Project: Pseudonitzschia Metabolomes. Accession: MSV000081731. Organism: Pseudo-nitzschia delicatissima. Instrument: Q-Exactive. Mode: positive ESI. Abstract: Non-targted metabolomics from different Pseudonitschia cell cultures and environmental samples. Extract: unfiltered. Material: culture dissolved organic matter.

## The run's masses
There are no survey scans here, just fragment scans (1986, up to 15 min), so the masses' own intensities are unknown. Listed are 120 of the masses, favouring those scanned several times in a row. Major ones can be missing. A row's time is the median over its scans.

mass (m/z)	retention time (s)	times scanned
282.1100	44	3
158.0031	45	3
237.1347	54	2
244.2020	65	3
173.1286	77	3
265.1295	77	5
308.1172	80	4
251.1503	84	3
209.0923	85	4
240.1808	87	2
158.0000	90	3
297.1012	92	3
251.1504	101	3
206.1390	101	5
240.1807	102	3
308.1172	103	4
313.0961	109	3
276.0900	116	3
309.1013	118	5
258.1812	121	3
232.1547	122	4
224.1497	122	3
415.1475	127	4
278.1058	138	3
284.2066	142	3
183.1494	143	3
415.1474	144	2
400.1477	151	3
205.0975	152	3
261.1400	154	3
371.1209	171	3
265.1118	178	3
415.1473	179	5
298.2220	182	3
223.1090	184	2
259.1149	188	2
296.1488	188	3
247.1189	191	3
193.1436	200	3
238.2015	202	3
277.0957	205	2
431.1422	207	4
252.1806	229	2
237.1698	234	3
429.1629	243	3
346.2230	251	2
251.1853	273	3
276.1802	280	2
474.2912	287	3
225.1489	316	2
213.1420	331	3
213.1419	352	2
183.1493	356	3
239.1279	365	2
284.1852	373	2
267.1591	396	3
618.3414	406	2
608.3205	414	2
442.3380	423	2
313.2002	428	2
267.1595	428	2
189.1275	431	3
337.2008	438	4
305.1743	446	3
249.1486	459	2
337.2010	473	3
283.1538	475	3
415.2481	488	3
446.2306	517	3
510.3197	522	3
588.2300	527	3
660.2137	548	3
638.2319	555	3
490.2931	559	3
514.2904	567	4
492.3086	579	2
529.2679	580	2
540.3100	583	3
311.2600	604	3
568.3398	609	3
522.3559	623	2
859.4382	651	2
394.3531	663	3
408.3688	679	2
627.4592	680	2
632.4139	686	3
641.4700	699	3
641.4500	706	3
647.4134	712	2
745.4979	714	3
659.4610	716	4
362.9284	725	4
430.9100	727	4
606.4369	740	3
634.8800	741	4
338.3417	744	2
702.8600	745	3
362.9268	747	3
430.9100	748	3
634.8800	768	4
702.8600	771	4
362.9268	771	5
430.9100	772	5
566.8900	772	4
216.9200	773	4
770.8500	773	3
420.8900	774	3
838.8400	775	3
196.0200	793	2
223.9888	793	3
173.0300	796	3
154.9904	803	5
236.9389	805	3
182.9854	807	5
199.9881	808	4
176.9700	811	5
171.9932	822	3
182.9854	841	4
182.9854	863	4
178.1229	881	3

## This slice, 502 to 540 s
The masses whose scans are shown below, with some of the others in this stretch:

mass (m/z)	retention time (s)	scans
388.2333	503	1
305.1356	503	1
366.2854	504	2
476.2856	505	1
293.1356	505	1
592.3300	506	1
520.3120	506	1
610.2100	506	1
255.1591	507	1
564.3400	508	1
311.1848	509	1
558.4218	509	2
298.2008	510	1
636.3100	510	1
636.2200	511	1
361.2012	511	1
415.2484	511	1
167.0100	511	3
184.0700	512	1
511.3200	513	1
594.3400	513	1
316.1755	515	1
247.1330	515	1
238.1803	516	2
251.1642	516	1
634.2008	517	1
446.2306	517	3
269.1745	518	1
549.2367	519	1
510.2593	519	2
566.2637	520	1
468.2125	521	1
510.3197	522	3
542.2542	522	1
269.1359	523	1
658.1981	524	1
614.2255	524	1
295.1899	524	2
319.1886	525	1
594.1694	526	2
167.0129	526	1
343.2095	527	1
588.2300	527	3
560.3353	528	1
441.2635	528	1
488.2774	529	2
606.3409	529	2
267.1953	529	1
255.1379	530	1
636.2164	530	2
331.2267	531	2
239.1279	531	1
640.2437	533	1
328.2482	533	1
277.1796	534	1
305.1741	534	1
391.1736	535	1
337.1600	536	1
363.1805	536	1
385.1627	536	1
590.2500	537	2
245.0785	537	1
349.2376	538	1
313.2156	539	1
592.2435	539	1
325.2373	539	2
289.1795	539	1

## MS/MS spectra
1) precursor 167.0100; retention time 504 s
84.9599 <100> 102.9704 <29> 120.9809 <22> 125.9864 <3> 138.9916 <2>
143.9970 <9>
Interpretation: Probably not a sample metabolite as such: calcium adduct ion, CaC3H8N2O2Na+. (p = 0.86)

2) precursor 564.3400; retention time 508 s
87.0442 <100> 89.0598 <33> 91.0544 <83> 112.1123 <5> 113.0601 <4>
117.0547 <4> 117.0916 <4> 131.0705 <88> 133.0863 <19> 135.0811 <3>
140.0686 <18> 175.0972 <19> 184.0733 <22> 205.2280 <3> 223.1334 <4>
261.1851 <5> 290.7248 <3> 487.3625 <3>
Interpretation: Fragments with one fitting formula: 133.0863 C6H13O3+, 131.0705 C6H11O3+, 112.1123 C7H14N+, 91.0544 C7H7+, 89.0598 C4H9O2+, 87.0442 C4H7O2+. Possible markers: 133.0863 (polyethylene glycol unit), 91.0544 (benzyl or tropylium), 89.0598 (polyethylene glycol unit). Ranked ion formulas (unconfirmed): C27H50NO11+, score 0.13.

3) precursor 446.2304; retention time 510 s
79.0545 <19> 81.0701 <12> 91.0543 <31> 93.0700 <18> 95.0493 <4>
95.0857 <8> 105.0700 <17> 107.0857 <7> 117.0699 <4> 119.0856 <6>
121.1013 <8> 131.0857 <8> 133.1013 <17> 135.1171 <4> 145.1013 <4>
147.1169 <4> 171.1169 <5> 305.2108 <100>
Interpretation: LPE 16:4, C21H36NO7P, [M+H]+; lysophosphatidylethanolamine by its class-specific fragments.
Assigned peaks: m/z 79.0545 C6H7+; m/z 81.0701 C6H9+; m/z 91.0543 C7H7+; m/z 93.0700 C7H9+; m/z 95.0857 C7H11+; m/z 105.0700 C8H9+; m/z 107.0857 C8H11+; m/z 119.0856 C9H11+; m/z 121.1013 C9H13+; m/z 131.0857 C10H11+; m/z 133.1013 C10H13+; m/z 135.1171 C10H15+; m/z 145.1013 C11H13+; m/z 147.1169 C11H15+; m/z 171.1169 C13H15+; m/z 305.2108 C19H29O3+

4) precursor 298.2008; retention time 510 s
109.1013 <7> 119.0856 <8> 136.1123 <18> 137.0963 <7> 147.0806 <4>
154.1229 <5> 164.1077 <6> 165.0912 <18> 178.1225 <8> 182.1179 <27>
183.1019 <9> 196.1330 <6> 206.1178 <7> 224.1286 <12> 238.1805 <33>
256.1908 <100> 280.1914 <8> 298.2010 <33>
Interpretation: Ion formula probably C16H28NO4+. (p = 0.81).
Assigned peaks: m/z 109.1013 C8H13+; m/z 119.0856 C9H11+; m/z 136.1123 C9H14N+; m/z 137.0963 C9H13O+; m/z 147.0806 C10H11O+; m/z 154.1229 C9H16NO+; m/z 164.1077 C10H14NO+; m/z 165.0912 C10H13O2+; m/z 178.1225 C11H16NO+; m/z 182.1179 C10H16NO2+; m/z 183.1019 C10H15O3+; m/z 196.1330 C11H18NO2+; m/z 224.1286 C12H18NO3+; m/z 238.1805 C14H24NO2+; m/z 256.1908 C14H26NO3+; m/z 280.1914 C16H26NO3+; m/z 298.2010 precursor

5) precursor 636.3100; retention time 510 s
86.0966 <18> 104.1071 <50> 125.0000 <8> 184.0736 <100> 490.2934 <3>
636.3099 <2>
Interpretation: Fragments with one fitting formula: 104.1071 C5H14NO+, 86.0966 C5H12N+. Possible markers: 104.1071 (choline).

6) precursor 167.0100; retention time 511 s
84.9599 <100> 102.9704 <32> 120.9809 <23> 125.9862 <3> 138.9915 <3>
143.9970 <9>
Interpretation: Probably not a sample metabolite as such: calcium adduct ion, CaC3H8N2O2Na+. (p = 0.86)

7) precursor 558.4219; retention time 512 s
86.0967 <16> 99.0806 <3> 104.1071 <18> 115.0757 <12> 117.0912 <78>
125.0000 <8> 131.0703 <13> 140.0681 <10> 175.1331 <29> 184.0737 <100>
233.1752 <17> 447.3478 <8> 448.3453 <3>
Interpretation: Fragments with one fitting formula: 131.0703 C6H11O3+, 117.0912 C6H13O2+, 115.0757 C6H11O2+, 104.1071 C5H14NO+, 86.0967 C5H12N+. Possible markers: 104.1071 (choline).

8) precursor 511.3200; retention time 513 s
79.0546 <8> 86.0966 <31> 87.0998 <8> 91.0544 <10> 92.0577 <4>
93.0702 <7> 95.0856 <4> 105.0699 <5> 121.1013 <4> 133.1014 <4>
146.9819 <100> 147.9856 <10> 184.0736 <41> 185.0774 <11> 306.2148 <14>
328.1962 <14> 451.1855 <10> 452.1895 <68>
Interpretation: Ion formula C24H49NO8P+; adduct and structure open. The selected precursor is its M+1 isotope peak.

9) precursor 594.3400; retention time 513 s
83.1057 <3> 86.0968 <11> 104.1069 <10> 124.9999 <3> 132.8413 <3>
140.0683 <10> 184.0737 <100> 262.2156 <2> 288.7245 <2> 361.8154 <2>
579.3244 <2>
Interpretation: Ion formula probably C28H53NO10P+. (p = 0.74).
Assigned peaks: m/z 86.0968 C5H12N+; m/z 104.1069 C5H14NO+; m/z 184.0737 C5H15NO4P+

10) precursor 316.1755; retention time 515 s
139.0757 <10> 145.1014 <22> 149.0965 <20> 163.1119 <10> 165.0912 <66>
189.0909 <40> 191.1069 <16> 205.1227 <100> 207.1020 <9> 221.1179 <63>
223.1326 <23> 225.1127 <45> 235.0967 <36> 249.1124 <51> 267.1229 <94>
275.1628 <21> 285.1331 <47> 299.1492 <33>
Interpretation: Ion C15H26NO6+, likely [M+NH4]+ of C15H22O6; structure open. (p = 0.99).
Assigned peaks: m/z 139.0757 C8H11O2+; m/z 145.1014 C11H13+; m/z 149.0965 C10H13O+; m/z 163.1119 C11H15O+; m/z 165.0912 C10H13O2+; m/z 189.0909 C12H13O2+; m/z 191.1069 C12H15O2+; m/z 205.1227 C13H17O2+; m/z 207.1020 C12H15O3+; m/z 221.1179 C13H17O3+; m/z 223.1326 C13H19O3+; m/z 225.1127 C12H17O4+; m/z 235.0967 C13H15O4+; m/z 249.1124 C14H17O4+; m/z 267.1229 C14H19O5+; m/z 285.1331 C14H21O6+; m/z 299.1492 C15H23O6+

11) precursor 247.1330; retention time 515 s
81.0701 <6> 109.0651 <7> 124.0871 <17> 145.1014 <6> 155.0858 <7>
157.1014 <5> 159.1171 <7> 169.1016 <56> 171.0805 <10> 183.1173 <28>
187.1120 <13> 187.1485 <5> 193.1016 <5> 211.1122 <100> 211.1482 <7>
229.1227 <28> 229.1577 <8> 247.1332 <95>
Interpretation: Ion formula C15H19O3+; adduct and structure open. (p = 1.00).
Assigned peaks: m/z 81.0701 C6H9+; m/z 109.0651 C7H9O+; m/z 145.1014 C11H13+; m/z 155.0858 C12H11+; m/z 157.1014 C12H13+; m/z 159.1171 C12H15+; m/z 169.1016 C13H13+; m/z 171.0805 C12H11O+; m/z 183.1173 C14H15+; m/z 187.1120 C13H15O+; m/z 193.1016 C15H13+; m/z 211.1122 C15H15O+; m/z 229.1227 C15H17O2+; m/z 247.1332 precursor

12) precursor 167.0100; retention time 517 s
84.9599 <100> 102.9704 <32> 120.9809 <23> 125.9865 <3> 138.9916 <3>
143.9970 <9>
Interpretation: Probably not a sample metabolite as such: calcium adduct ion, CaC3H8N2O2Na+. (p = 0.86)

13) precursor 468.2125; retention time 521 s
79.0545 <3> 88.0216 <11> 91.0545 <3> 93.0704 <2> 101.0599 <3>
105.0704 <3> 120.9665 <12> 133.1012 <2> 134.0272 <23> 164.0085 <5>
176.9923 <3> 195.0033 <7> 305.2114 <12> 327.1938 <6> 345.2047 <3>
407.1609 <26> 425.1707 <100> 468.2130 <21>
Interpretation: Appears at about the same time as scan 3, and together they fit one molecule, C21H36NO7P, as [M+H]+ there and [M+Na]+ here. Likely the lipid LPE 16:4 (C21H36NO7P, [M+Na]+). Another ion of the same compound would help confirm this. (p = 0.75).
Assigned peaks: m/z 164.0085 C2H8NNaO4P+; m/z 195.0033 C3H9NaO6P+; m/z 305.2114 C19H29O3+; m/z 407.1609 C19H29NaO6P+; m/z 425.1707 C19H31NaO7P+; m/z 468.2130 precursor

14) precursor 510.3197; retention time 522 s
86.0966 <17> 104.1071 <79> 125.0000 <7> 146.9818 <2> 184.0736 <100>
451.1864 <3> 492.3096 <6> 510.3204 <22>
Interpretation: A weak lead: LPC 16:1;O, C24H48NO8P, [M+H]+. (p = 0.95).
Assigned peaks: m/z 86.0966 C5H12N+; m/z 104.1071 C5H14NO+; m/z 125.0000 C2H6O4P+; m/z 184.0736 C5H15NO4P+; m/z 492.3096 C24H47NO7P+; m/z 510.3204 precursor

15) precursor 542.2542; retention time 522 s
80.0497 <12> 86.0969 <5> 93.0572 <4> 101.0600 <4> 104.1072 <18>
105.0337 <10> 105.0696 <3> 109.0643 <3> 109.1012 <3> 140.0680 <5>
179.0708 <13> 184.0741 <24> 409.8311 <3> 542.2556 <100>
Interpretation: Ranked ion formulas (unconfirmed): C33H36NO6+, score 0.67. If C33H36NO6+: fragment formulas: 179.0708 C10H11O3+, 109.1012 C8H13+, 109.0643 C7H9O+, 105.0696 C8H9+, 105.0337 C7H5O+, 104.1072 C5H14NO+, 101.0600 C5H9O2+, 86.0969 C5H12N+, 80.0497 C5H6N+.

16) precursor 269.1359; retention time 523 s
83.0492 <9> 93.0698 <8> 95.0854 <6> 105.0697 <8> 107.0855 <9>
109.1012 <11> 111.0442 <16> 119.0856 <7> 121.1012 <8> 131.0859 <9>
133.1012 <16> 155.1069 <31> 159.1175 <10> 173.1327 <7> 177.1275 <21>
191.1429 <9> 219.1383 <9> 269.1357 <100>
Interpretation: Fragments with one fitting formula: 159.1175 C12H15+, 155.1069 C9H15O2+, 133.1012 C10H13+, 131.0859 C10H11+, 119.0856 C9H11+, 109.1012 C8H13+, 107.0855 C8H11+, 105.0697 C8H9+, 95.0854 C7H11+, 93.0698 C7H9+, 83.0492 C5H7O+.

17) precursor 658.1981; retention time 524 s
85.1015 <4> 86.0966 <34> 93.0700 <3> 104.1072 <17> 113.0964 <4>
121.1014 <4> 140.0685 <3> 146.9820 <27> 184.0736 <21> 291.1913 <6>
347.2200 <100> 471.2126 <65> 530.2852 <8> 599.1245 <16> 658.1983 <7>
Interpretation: Neutral losses: C3H9N to 599.1245. Fragments with one fitting formula: 104.1072 C5H14NO+, 86.0966 C5H12N+. Possible markers: 104.1072 (choline).

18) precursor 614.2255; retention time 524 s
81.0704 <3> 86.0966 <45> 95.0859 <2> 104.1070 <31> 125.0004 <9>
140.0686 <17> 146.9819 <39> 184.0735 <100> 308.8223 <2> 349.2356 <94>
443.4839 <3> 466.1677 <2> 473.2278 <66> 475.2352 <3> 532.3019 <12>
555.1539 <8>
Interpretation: Fragments with one fitting formula: 104.1070 C5H14NO+, 86.0966 C5H12N+. Possible markers: 104.1070 (choline). Ranked ion formulas (unconfirmed): C26H43NNaO10P2+, score 0.08.

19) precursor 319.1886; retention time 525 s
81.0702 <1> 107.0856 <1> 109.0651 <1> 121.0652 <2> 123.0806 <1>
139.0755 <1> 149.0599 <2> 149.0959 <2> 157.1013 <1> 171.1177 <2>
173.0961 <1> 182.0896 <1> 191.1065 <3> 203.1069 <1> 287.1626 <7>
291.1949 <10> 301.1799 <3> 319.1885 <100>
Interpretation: Neutral losses: CO to 291.1949, CH4O to 287.1626. Fragments with one fitting formula: 157.1013 C12H13+, 123.0806 C8H11O+, 121.0652 C8H9O+, 109.0651 C7H9O+, 107.0856 C8H11+, 81.0702 C6H9+.

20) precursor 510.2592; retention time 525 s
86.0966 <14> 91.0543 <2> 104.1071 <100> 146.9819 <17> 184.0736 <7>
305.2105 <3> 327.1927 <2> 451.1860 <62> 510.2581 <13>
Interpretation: Likely the lipid LPC 16:4 (C24H42NO7P, [M+Na]+). (p = 0.75).
Assigned peaks: m/z 86.0966 C5H12N+; m/z 104.1071 C5H14NO+; m/z 146.9819 C2H5NaO4P+; m/z 451.1860 C21H33NaO7P+; m/z 510.2581 precursor

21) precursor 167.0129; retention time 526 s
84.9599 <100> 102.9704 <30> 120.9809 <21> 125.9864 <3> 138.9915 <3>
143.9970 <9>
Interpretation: Likely inorganic or metal-containing ion. (p = 0.80)

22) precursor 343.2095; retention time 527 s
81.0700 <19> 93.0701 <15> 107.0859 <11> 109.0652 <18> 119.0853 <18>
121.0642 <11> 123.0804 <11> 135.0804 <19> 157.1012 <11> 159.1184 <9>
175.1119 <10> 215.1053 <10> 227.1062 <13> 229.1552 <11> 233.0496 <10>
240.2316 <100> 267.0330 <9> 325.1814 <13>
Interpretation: Fragments with one fitting formula: 157.1012 C12H13+, 119.0853 C9H11+, 109.0652 C7H9O+, 107.0859 C8H11+, 93.0701 C7H9+, 81.0700 C6H9+.

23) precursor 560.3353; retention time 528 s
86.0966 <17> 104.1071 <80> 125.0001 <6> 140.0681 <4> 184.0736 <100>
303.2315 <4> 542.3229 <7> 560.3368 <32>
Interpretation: Ion C28H51NO8P+; neutral C28H50NO8P, RDBE 5; structure open.
Assigned peaks: m/z 86.0966 C5H12N+; m/z 104.1071 C5H14NO+; m/z 125.0001 C2H6O4P+; m/z 184.0736 C5H15NO4P+; m/z 542.3229 C28H49NO7P+; m/z 560.3368 precursor

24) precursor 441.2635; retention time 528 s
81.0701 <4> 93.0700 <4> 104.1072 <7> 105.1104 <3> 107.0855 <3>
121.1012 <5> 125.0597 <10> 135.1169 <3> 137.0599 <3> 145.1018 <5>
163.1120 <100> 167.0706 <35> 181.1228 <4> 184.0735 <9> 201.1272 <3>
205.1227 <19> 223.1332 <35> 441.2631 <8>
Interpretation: Ranked ion formulas (unconfirmed): C27H37O5+, score 0.85. If C27H37O5+: assigned product ions: 223.1332 C13H19O3+, 205.1227 C13H17O2+, 181.1228 C11H17O2+, 167.0706 C9H11O3+, 163.1120 C11H15O+, 145.1018 C11H13+, 125.0597 C7H9O2+, 121.1012 C9H13+, 93.0700 C7H9+.

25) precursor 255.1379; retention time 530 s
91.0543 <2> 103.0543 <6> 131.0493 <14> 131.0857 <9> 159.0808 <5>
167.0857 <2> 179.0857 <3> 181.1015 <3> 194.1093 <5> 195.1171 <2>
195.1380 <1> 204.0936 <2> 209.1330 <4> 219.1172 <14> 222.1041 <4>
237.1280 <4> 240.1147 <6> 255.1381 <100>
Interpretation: Ion formula C17H19O2+; adduct and structure open. (p = 1.00).
Assigned peaks: m/z 91.0543 C7H7+; m/z 103.0543 C8H7+; m/z 131.0493 C9H7O+; m/z 131.0857 C10H11+; m/z 159.0808 C11H11O+; m/z 167.0857 C13H11+; m/z 179.0857 C14H11+; m/z 181.1015 C14H13+; m/z 194.1093 C15H14+•; m/z 195.1171 C15H15+; m/z 204.0936 C16H12+•; m/z 209.1330 C16H17+; m/z 219.1172 C17H15+; m/z 222.1041 C16H14O+•; m/z 237.1280 C17H17O+; m/z 240.1147 C16H16O2+•; m/z 255.1381 precursor

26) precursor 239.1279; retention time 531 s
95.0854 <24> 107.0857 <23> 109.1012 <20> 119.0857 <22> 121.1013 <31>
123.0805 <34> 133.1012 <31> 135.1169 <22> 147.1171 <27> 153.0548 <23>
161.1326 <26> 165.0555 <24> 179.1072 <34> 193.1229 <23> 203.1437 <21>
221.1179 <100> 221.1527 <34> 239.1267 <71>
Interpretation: Ion C13H19O4+, likely [M+H]+ of C13H18O4; structure open. (p = 0.76).
Assigned peaks: m/z 95.0854 C7H11+; m/z 107.0857 C8H11+; m/z 109.1012 C8H13+; m/z 119.0857 C9H11+; m/z 121.1013 C9H13+; m/z 123.0805 C8H11O+; m/z 133.1012 C10H13+; m/z 135.1169 C10H15+; m/z 147.1171 C11H15+; m/z 153.0548 C8H9O3+; m/z 161.1326 C12H17+; m/z 165.0555 C9H9O3+; m/z 179.1072 C11H15O2+; m/z 193.1229 C12H17O2+; m/z 221.1179 C13H17O3+; m/z 239.1267 precursor

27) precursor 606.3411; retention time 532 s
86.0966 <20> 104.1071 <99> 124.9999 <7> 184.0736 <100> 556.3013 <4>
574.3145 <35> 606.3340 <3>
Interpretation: Ion formula probably C29H53NO10P+. (p = 0.67).
Assigned peaks: m/z 86.0966 C5H12N+; m/z 104.1071 C5H14NO+; m/z 124.9999 C2H6O4P+; m/z 184.0736 C5H15NO4P+; m/z 574.3145 C28H49NO9P+; m/z 606.3340 precursor

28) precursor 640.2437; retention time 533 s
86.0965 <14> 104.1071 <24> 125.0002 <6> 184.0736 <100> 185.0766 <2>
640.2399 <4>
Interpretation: Fragments with one fitting formula: 104.1071 C5H14NO+, 86.0965 C5H12N+. Possible markers: 104.1071 (choline).

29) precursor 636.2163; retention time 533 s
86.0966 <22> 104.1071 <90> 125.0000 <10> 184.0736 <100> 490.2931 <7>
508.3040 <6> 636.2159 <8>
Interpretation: Fragments with one fitting formula: 104.1071 C5H14NO+, 86.0966 C5H12N+. Possible markers: 104.1071 (choline).

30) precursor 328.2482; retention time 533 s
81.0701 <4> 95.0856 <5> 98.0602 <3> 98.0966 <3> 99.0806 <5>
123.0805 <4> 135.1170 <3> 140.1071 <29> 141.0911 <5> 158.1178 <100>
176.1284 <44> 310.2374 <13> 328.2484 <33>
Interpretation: Likely CC(C)CC1NC(=O)CCCCCCCC(C)OC(=O)CC1O or a close isomer (C18H33NO4, [M+H]+). (p = 0.77).
Possible structures for C18H33NO4 [M+H]+ (probability): CC(C)CC1NC(=O)CCCCCCCC(C)OC(=O)CC1O 32%; not listed 68%
Assigned peaks: m/z 81.0701 C6H9+; m/z 95.0856 C7H11+; m/z 99.0806 C6H11O+; m/z 123.0805 C8H11O+; m/z 140.1071 C8H14NO+; m/z 141.0911 C8H13O2+; m/z 158.1178 C8H16NO2+; m/z 176.1284 C8H18NO3+; m/z 310.2374 C18H32NO3+; m/z 328.2484 precursor

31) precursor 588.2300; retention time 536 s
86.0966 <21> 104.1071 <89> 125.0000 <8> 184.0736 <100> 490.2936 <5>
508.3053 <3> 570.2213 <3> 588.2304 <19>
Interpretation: Ion C24H48BrNO8P+, likely [M+H]+ of C24H47BrNO8P; structure open. (p = 0.74). Class: Glycerophospholipids.
Assigned peaks: m/z 86.0966 C5H12N+; m/z 104.1071 C5H14NO+; m/z 125.0000 C2H6O4P+; m/z 184.0736 C5H15NO4P+; m/z 490.2936 C24H45NO7P+; m/z 588.2304 precursor

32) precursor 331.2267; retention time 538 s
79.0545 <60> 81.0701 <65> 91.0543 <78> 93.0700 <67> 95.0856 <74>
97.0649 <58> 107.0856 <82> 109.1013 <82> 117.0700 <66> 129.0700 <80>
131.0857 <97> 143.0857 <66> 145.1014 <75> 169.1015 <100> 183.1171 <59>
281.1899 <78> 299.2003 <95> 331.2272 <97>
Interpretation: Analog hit: prostaglandin J2 | CCCCCC(O)C=CC1=C(C=CCCCCC(=O)O)CCC1=O | [M+H-H2O]+ | delta +14.0157 | +CH2. That gives C21H31O3+. Treat the relationship as a lead only.
Assigned peaks: m/z 79.0545 C6H7+; m/z 81.0701 C6H9+; m/z 91.0543 C7H7+; m/z 93.0700 C7H9+; m/z 95.0856 C7H11+; m/z 107.0856 C8H11+; m/z 109.1013 C8H13+; m/z 117.0700 C9H9+; m/z 129.0700 C10H9+; m/z 131.0857 C10H11+; m/z 143.0857 C11H11+; m/z 145.1014 C11H13+; m/z 169.1015 C13H13+; m/z 183.1171 C14H15+; m/z 281.1899 C20H25O+; m/z 299.2003 C20H27O2+; m/z 331.2272 precursor

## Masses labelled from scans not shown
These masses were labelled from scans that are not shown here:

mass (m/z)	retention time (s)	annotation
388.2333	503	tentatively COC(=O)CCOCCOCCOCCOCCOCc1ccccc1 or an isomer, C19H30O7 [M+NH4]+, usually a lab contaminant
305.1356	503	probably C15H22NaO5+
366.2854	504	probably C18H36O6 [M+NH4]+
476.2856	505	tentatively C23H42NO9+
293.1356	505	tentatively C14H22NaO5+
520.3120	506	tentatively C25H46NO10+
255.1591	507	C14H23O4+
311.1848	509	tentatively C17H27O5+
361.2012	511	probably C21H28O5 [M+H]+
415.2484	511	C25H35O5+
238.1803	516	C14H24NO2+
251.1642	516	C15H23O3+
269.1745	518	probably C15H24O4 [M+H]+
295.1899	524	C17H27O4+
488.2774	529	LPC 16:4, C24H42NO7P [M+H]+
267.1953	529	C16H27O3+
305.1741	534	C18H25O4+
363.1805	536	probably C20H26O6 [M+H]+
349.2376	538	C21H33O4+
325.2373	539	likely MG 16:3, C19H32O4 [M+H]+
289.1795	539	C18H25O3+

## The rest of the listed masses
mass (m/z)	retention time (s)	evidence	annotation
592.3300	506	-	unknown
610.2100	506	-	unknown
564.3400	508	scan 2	unknown
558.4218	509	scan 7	unknown
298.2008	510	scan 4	tentatively C16H28NO4+
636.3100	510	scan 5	unknown
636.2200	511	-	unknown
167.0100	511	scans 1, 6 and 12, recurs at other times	probably a calcium adduct ion (perhaps background, or a peak's tail)
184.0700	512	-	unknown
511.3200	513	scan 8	perhaps an isotope peak of C24H49NO8P+
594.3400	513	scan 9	tentatively C28H53NO10P+
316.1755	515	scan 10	probably C15H22O6 [M+NH4]+
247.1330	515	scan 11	C15H19O3+
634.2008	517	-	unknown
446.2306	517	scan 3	LPE 16:4, C21H36NO7P [M+H]+
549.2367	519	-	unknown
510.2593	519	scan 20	likely LPC 16:4, C24H42NO7P [M+Na]+
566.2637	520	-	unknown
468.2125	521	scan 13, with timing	probably [M+Na]+ of the molecule that gives 446.2306 (LPE 16:4)
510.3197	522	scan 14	tentatively LPC 16:1;O, C24H48NO8P [M+H]+
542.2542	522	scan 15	unknown
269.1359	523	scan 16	unknown
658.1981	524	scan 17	unknown
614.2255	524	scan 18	unknown
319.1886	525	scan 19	unknown
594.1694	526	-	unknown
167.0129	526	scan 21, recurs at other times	probably an inorganic or metal-containing ion (perhaps background, or a peak's tail)
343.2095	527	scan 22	unknown
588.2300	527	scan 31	probably C24H47BrNO8P [M+H]+
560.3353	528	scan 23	C28H51NO8P+
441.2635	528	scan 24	unknown
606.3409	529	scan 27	tentatively C29H53NO10P+
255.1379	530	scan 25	C17H19O2+
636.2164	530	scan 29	unknown
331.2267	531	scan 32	C21H31O3+
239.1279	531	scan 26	probably C13H18O4 [M+H]+
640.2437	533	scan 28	unknown
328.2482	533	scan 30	likely CC(C)CC1NC(=O)CCCCCCCC(C)OC(=O)CC1O or an isomer, C18H33NO4 [M+H]+
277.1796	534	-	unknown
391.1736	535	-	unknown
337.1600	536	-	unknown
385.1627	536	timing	probably [M+Na]+ of the molecule that gives 363.1805 (C20H26O6)
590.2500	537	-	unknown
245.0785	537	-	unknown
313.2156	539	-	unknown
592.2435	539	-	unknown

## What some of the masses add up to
- At 517 s, 2 masses probably come from one molecule, LPE 16:4 (C21H36NO7P): 446.2306 [M+H]+ and 468.2125 [M+Na]+.
- At 536 s, 2 masses probably come from one molecule, C20H26O6: 363.1805 [M+H]+ and 385.1627 [M+Na]+.